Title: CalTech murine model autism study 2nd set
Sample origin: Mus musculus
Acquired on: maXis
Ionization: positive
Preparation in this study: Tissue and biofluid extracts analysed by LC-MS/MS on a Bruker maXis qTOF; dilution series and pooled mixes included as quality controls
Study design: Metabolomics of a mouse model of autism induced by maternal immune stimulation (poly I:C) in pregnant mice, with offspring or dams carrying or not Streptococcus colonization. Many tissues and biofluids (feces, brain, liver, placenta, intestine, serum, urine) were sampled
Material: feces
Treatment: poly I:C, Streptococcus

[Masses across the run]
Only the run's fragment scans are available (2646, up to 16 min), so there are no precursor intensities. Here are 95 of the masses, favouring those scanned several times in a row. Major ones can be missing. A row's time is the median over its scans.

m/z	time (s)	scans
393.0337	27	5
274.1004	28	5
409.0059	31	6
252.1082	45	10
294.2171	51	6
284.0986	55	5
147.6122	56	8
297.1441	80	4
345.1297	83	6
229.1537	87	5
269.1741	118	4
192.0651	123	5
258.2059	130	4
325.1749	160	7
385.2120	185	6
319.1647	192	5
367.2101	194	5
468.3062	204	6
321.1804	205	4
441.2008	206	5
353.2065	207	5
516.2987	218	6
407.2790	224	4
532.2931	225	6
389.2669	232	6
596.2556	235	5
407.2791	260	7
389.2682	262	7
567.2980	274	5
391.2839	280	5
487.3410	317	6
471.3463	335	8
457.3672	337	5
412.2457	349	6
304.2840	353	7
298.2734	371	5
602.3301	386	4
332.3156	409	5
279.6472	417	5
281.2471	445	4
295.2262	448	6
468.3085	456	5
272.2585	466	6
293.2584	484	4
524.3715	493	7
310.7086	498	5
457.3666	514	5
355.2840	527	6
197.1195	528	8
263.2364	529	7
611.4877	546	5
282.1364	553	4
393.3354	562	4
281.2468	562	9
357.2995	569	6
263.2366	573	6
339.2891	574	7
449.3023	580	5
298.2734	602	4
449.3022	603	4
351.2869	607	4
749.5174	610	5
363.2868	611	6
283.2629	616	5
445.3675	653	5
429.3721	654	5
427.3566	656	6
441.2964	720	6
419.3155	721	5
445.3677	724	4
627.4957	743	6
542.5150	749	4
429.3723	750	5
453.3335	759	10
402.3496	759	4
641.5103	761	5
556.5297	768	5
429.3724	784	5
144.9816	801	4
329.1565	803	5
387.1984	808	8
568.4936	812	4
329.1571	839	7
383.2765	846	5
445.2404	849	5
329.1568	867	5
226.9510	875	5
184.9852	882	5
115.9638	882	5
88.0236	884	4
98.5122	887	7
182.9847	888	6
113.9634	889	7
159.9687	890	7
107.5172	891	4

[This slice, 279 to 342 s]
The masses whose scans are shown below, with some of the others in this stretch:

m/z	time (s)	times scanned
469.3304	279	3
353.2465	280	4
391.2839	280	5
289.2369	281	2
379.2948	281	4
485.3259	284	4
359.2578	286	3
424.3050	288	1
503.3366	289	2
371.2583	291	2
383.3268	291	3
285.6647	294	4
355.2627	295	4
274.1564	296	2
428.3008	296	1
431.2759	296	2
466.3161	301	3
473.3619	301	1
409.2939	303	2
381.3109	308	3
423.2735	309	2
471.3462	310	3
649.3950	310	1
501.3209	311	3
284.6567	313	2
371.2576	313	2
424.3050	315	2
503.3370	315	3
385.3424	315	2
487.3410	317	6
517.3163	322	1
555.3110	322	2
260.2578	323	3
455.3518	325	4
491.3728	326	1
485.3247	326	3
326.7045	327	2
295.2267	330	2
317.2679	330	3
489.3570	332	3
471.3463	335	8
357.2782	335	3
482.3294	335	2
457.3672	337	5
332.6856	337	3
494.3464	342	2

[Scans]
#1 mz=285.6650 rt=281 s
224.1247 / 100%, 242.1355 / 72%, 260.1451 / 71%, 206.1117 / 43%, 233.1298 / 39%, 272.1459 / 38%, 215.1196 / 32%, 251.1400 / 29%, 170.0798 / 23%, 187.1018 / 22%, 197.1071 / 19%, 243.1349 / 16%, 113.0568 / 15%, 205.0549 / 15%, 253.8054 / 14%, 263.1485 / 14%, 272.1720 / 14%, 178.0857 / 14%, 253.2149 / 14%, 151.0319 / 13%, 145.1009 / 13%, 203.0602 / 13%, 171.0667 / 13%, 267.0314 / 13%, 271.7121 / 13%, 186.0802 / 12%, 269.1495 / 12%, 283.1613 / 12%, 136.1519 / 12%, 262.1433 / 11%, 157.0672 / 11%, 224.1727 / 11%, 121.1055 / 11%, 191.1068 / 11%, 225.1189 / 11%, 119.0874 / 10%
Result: Formula: undetermined. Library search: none.

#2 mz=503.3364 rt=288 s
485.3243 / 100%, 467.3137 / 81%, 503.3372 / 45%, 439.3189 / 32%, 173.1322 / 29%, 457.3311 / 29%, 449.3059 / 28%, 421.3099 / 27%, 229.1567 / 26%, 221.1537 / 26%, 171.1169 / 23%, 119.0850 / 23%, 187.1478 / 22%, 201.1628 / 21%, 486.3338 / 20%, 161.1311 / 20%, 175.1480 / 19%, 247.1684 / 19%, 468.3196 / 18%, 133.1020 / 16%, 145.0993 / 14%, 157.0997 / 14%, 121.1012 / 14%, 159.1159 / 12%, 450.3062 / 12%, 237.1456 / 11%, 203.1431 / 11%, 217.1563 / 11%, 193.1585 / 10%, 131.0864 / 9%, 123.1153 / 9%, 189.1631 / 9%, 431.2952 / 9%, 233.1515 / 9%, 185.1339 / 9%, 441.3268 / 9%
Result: Ion formula C30H47O6+; adduct and structure open. Estimated probability 1.00. Likely class: Prenol lipids.
Fragment ions:
119.0850 C9H11+
121.1012 C9H13+
159.1159 C12H15+
171.1169 C13H15+
173.1322 C13H17+
175.1480 C13H19+
187.1478 C14H19+
189.1631 C14H21+
193.1585 C13H21O+
201.1628 C15H21+
203.1431 C14H19O+
221.1537 C14H21O2+
247.1684 C16H23O2+
421.3099 C29H41O2+
431.2952 C30H39O2+
439.3189 C29H43O3+
449.3059 C30H41O3+
457.3311 C29H45O4+
467.3137 C30H43O4+
485.3243 C30H45O5+
486.3338 C30H46O5+•
503.3372 C30H47O6+ precursor

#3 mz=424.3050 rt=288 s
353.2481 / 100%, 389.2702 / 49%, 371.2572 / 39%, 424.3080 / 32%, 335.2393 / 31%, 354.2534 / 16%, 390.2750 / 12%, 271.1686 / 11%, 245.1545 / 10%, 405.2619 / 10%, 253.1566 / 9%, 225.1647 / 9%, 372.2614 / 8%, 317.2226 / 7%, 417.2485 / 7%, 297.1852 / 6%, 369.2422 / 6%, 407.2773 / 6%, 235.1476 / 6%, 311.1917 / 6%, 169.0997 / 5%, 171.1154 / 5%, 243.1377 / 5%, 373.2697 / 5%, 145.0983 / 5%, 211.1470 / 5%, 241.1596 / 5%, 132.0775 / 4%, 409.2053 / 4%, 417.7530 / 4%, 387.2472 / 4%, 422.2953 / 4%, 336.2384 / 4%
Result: [M+NH4]+ of C24H38O5; probably 7-Ketodeoxycholic acid, CC(CCC(=O)O)C1CCC2C3C(=O)CC4CC(O)CCC4(C)C3CC(O)C12C or a near isomer. Estimated probability 0.84. Likely class: Steroids and steroid derivatives.
Possible structures for C24H38O5 [M+NH4]+ (probability):
42% 7-Ketodeoxycholic acid, CC(CCC(=O)O)C1CCC2C3C(=O)CC4CC(O)CCC4(C)C3CC(O)C12C
58% other
Fragment ions:
211.1470 C16H19+
353.2481 C24H33O2+
371.2572 C24H35O3+
407.2773 C24H39O5+
424.3080 C24H42NO5+ precursor

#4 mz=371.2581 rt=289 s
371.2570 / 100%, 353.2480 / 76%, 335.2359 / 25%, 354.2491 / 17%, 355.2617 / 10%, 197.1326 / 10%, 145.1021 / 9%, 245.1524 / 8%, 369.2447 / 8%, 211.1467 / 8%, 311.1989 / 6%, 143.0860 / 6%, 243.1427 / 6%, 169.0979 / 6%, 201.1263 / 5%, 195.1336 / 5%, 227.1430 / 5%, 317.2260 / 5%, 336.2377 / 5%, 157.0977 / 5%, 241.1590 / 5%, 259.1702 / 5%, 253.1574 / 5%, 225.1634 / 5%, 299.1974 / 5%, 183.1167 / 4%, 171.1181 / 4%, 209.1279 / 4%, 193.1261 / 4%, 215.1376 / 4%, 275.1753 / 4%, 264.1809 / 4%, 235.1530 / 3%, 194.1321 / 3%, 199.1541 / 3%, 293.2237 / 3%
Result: Elutes with scan 3, and the two masses fit one molecule, C24H38O5, as [M+NH4]+ there and [M+H-2H2O]+ here. So this ion is probably C24H35O3+.
Fragment ions:
143.0860 C11H11+
183.1167 C14H15+
197.1326 C15H17+
201.1263 C14H17O+
225.1634 C17H21+
227.1430 C16H19O+
241.1590 C17H21O+
245.1524 C16H21O2+
253.1574 C18H21O+
311.1989 C21H27O2+
317.2260 C24H29+
335.2359 C24H31O+
353.2480 C24H33O2+
371.2570 C24H35O3+ precursor

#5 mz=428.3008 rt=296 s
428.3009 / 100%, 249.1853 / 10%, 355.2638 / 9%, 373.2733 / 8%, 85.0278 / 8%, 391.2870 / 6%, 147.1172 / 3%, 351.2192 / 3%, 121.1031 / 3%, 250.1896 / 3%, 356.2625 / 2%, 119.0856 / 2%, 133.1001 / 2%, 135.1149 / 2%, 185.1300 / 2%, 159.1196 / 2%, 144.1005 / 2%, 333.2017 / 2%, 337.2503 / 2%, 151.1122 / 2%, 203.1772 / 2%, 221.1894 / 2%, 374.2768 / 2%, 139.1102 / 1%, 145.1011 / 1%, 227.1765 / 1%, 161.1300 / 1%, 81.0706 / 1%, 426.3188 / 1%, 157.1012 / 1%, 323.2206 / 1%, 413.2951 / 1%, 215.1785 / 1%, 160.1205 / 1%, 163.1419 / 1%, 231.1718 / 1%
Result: acylcarnitine; CAR 16:2;O2; C23H41NO6; [M+H]+. Only the carbons, unsaturation and extra oxygens of the chain are known.
Fragment ions:
81.0706 C6H9+
85.0278 C4H5O2+
119.0856 C9H11+
133.1001 C10H13+
145.1011 C11H13+
147.1172 C11H15+
151.1122 C10H15O+
157.1012 C12H13+
215.1785 C16H23+
221.1894 C15H25O+
249.1853 C16H25O2+
323.2206 C19H31O4+
428.3009 C23H42NO6+ precursor

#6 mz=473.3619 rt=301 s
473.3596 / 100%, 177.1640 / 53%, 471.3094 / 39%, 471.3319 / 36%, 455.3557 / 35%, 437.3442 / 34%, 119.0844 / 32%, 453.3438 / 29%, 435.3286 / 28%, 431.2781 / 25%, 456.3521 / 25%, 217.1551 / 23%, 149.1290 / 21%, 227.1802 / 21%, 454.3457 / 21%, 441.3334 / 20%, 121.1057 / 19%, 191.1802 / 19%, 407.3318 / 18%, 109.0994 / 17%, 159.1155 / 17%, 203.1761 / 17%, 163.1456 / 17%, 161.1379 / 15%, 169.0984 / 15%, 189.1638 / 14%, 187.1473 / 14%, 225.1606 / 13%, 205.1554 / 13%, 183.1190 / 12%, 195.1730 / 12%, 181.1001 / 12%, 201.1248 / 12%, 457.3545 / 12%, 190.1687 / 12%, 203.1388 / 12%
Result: Ion formula C30H49O4+; adduct and structure open.

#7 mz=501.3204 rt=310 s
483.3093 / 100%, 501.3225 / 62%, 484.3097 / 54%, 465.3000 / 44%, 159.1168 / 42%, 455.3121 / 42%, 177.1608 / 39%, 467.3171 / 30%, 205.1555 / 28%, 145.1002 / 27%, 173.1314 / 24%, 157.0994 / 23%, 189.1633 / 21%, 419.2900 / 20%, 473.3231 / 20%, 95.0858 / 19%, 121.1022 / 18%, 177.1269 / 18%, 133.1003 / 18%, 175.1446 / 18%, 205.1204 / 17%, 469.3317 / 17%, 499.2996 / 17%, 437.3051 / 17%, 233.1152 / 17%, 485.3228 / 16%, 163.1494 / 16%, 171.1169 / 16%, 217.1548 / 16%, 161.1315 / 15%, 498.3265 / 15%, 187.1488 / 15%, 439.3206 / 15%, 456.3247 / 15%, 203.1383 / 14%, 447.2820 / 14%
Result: Ion formula C30H45O6+; adduct and structure open.

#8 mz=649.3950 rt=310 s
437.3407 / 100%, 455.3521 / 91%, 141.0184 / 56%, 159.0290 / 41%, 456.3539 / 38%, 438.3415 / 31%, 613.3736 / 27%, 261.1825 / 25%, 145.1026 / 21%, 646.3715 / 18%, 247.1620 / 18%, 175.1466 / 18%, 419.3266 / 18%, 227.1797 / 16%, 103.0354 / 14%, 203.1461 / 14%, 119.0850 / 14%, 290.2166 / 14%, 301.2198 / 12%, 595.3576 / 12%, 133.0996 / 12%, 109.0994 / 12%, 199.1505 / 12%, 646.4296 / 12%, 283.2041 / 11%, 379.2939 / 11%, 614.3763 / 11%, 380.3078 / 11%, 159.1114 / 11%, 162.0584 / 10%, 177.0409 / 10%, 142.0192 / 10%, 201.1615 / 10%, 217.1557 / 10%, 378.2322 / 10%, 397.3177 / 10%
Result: Ion formula probably C36H57O10+. Estimated probability 0.82.
Fragment ions:
119.0850 C9H11+
141.0184 C6H5O4+
159.0290 C6H7O5+
227.1797 C17H23+
283.2041 C20H27O+
380.3078 C27H40O+•
437.3407 C30H45O2+
455.3521 C30H47O3+
613.3736 C36H53O8+

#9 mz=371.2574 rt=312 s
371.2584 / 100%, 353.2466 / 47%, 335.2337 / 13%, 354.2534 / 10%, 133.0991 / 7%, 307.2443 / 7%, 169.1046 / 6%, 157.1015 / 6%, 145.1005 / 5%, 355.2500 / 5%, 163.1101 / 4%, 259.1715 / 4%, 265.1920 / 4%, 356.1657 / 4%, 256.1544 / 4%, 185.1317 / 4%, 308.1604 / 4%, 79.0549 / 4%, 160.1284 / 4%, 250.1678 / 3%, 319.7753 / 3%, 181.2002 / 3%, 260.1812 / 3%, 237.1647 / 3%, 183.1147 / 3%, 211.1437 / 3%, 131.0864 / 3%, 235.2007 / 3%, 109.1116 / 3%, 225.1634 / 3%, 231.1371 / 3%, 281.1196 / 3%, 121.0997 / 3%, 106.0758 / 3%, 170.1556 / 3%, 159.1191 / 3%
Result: Ion formula C24H35O3+; adduct and structure open. Estimated probability 1.00.
Fragment ions:
79.0549 C6H7+
145.1005 C11H13+
157.1015 C12H13+
185.1317 C14H17+
225.1634 C17H21+
231.1371 C15H19O2+
353.2466 C24H33O2+
354.2534 C24H34O2+•
371.2584 C24H35O3+ precursor

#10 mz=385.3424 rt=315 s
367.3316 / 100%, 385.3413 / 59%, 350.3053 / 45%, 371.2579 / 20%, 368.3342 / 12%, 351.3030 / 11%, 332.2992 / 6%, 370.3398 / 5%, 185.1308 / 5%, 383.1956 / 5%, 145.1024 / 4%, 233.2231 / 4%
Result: Likely formula C22H44N2O3 ([M+H]+, ion C22H45N2O3+). Estimated probability 0.71.
Fragment ions:
350.3053 C22H40NO2+
367.3316 C22H43N2O2+
385.3413 C22H45N2O3+ precursor

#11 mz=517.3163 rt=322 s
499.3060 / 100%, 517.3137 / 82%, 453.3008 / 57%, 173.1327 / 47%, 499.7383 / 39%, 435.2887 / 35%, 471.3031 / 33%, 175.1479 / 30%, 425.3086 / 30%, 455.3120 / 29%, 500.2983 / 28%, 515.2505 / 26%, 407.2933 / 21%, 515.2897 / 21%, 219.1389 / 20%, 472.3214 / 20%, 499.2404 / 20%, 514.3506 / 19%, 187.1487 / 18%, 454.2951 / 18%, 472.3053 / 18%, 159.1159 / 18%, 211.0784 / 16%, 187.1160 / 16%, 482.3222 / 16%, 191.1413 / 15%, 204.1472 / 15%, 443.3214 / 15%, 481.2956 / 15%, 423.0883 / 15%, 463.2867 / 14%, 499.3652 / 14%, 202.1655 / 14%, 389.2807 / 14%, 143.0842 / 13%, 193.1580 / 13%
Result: Ion formula C30H45O7+; adduct and structure open.

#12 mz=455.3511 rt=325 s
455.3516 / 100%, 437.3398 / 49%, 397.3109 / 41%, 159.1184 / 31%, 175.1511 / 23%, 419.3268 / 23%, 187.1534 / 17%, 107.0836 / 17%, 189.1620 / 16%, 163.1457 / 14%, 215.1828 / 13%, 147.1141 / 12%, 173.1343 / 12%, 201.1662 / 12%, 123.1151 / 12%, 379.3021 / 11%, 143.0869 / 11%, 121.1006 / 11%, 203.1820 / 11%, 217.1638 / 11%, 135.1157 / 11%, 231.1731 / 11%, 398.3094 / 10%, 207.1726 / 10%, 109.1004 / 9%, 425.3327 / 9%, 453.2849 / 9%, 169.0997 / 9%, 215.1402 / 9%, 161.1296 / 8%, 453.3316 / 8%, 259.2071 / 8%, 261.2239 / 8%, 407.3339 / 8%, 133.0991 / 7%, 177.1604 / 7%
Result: Ion formula C30H47O3+; adduct and structure open.

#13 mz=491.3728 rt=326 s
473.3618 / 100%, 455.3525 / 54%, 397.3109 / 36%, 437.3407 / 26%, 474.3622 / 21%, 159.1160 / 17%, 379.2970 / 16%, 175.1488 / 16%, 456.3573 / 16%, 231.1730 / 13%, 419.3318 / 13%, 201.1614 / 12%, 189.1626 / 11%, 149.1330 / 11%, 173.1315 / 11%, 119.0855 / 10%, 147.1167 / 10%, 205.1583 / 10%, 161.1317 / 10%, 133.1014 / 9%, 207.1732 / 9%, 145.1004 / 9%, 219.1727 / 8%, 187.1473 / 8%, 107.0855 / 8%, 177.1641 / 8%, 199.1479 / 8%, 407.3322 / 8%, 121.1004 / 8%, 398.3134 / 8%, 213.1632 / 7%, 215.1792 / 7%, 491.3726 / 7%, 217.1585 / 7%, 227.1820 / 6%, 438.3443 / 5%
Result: Ion formula C30H51O5+; adduct and structure open. Estimated probability 1.00.
Fragment ions:
107.0855 C8H11+
119.0855 C9H11+
121.1004 C9H13+
133.1014 C10H13+
145.1004 C11H13+
147.1167 C11H15+
149.1330 C11H17+
159.1160 C12H15+
161.1317 C12H17+
173.1315 C13H17+
175.1488 C13H19+
177.1641 C13H21+
187.1473 C14H19+
189.1626 C14H21+
199.1479 C15H19+
205.1583 C14H21O+
207.1732 C14H23O+
213.1632 C16H21+
215.1792 C16H23+
217.1585 C15H21O+
231.1730 C16H23O+
397.3109 C27H41O2+
419.3318 C30H43O+
437.3407 C30H45O2+
455.3525 C30H47O3+
473.3618 C30H49O4+
491.3726 C30H51O5+ precursor

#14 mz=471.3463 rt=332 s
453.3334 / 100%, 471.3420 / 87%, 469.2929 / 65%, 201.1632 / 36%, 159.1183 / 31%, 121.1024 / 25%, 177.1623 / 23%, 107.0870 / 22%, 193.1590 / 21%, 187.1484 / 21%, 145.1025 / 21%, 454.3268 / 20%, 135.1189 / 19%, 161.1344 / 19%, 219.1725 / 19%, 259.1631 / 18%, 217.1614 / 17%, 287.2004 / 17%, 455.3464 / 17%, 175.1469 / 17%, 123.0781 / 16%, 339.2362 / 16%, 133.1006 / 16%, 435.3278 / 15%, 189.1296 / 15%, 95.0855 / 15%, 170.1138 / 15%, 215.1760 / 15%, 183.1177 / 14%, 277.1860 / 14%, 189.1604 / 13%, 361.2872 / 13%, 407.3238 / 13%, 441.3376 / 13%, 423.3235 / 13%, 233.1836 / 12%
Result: By mass alone: 133.1006 C10H13+, 95.0855 C7H11+. Formula: undetermined. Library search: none.

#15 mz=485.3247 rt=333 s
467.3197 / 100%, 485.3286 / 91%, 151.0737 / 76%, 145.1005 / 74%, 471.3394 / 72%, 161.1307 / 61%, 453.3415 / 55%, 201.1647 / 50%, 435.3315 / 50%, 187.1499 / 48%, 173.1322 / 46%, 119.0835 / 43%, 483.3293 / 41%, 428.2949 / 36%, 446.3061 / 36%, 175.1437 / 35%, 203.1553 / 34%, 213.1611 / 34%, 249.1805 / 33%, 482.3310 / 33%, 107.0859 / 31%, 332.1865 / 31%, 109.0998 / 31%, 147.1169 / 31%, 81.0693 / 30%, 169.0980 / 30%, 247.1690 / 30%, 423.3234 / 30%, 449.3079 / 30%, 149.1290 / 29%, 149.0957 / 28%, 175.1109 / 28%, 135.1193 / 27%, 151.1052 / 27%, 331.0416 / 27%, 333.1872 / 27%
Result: By mass alone: 173.1322 C13H17+, 149.0957 C10H13O+, 147.1169 C11H15+, 145.1005 C11H13+, 107.0859 C8H11+, 81.0693 C6H9+. Formula: undetermined. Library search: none.

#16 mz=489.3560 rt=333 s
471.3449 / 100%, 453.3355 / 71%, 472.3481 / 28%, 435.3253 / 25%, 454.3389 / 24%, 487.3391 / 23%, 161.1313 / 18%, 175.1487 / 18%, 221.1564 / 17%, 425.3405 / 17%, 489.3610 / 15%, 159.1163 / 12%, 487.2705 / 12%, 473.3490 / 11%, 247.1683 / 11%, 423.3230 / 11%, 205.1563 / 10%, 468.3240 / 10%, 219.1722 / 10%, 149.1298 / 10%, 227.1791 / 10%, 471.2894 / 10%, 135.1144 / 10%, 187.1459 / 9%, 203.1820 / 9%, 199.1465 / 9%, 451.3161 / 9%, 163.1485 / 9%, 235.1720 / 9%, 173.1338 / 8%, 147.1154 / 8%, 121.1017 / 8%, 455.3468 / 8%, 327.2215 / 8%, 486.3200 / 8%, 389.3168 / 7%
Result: Ion formula C30H49O5+; adduct and structure open. Estimated probability 1.00.
Fragment ions:
121.1017 C9H13+
159.1163 C12H15+
161.1313 C12H17+
163.1485 C12H19+
175.1487 C13H19+
227.1791 C17H23+
247.1683 C16H23O2+
425.3405 C29H45O2+
435.3253 C30H43O2+
453.3355 C30H45O3+
471.3449 C30H47O4+
489.3610 C30H49O5+ precursor

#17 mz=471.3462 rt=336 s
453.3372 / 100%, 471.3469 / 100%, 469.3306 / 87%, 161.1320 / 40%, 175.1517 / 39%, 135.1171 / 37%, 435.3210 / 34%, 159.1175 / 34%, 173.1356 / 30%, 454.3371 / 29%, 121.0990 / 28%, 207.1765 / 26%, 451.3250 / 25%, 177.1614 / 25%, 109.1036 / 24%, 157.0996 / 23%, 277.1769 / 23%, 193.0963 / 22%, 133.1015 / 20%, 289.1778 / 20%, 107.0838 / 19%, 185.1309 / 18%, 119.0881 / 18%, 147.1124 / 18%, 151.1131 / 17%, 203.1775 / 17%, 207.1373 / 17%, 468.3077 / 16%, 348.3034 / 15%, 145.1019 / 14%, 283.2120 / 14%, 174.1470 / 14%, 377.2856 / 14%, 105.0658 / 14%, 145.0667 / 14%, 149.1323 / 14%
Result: Ion formula C30H47O4+; adduct and structure open.

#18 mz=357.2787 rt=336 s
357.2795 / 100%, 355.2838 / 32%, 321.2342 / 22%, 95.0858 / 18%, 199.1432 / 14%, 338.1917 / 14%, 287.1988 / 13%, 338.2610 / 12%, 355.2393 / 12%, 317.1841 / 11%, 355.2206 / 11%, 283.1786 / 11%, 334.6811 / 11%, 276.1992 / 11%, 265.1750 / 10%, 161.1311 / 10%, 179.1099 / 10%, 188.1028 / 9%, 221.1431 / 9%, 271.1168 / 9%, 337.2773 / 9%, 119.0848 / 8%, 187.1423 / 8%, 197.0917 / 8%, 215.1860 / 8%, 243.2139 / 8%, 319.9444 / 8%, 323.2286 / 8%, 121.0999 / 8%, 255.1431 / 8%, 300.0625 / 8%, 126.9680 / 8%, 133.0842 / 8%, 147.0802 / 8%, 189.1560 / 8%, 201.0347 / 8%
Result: Ion formula C24H37O2+; adduct and structure open. A better scan would help confirm this.

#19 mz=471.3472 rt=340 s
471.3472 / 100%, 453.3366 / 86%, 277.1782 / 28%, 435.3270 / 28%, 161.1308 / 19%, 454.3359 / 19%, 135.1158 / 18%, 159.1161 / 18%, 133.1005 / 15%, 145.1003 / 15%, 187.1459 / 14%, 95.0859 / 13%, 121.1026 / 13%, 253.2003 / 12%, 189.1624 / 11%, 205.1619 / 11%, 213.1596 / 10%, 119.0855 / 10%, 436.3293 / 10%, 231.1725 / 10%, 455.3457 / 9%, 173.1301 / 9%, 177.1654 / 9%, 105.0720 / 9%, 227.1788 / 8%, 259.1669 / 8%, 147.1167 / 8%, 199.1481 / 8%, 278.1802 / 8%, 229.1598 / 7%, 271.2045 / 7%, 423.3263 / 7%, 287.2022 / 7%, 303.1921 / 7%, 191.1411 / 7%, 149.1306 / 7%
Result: Ion formula C30H47O4+; adduct and structure open.

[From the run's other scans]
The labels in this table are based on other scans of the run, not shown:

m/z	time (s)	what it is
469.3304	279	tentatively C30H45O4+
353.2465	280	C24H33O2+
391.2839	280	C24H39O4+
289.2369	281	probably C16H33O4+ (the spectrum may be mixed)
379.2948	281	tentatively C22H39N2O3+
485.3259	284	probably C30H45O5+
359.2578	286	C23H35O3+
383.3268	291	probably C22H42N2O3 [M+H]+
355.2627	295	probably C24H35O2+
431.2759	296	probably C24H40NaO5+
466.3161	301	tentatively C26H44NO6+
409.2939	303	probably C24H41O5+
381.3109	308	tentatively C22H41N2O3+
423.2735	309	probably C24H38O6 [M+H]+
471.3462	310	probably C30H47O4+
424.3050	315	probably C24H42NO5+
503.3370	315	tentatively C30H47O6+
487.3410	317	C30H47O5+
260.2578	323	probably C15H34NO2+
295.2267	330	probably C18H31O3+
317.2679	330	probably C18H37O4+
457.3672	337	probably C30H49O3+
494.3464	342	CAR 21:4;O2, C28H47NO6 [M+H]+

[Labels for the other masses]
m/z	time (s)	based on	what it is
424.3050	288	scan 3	likely 7-Ketodeoxycholic acid or an isomer, C24H38O5 [M+NH4]+
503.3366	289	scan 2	C30H47O6+
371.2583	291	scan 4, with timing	probably [M+H-2H2O]+ of the molecule that gives 424.3050 (likely 7-Ketodeoxycholic acid or an isomer)
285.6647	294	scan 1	unknown
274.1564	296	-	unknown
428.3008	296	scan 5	CAR 16:2;O2, C23H41NO6 [M+H]+
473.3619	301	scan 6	probably C30H49O4+
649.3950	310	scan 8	tentatively C36H57O10+
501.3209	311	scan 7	probably C30H45O6+
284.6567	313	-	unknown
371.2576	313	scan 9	C24H35O3+
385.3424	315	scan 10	probably C22H44N2O3 [M+H]+
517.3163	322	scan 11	probably C30H45O7+
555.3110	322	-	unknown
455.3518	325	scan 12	probably C30H47O3+
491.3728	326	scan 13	C30H51O5+
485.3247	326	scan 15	unknown
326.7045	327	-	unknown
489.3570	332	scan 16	C30H49O5+
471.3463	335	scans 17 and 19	probably C30H47O4+
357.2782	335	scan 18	probably C24H37O2+
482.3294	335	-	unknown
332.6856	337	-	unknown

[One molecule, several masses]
- At 288 s, 2 masses probably come from one molecule, likely 7-Ketodeoxycholic acid or an isomer (C24H38O5): 424.3050 [M+NH4]+ and 371.2583 [M+H-2H2O]+.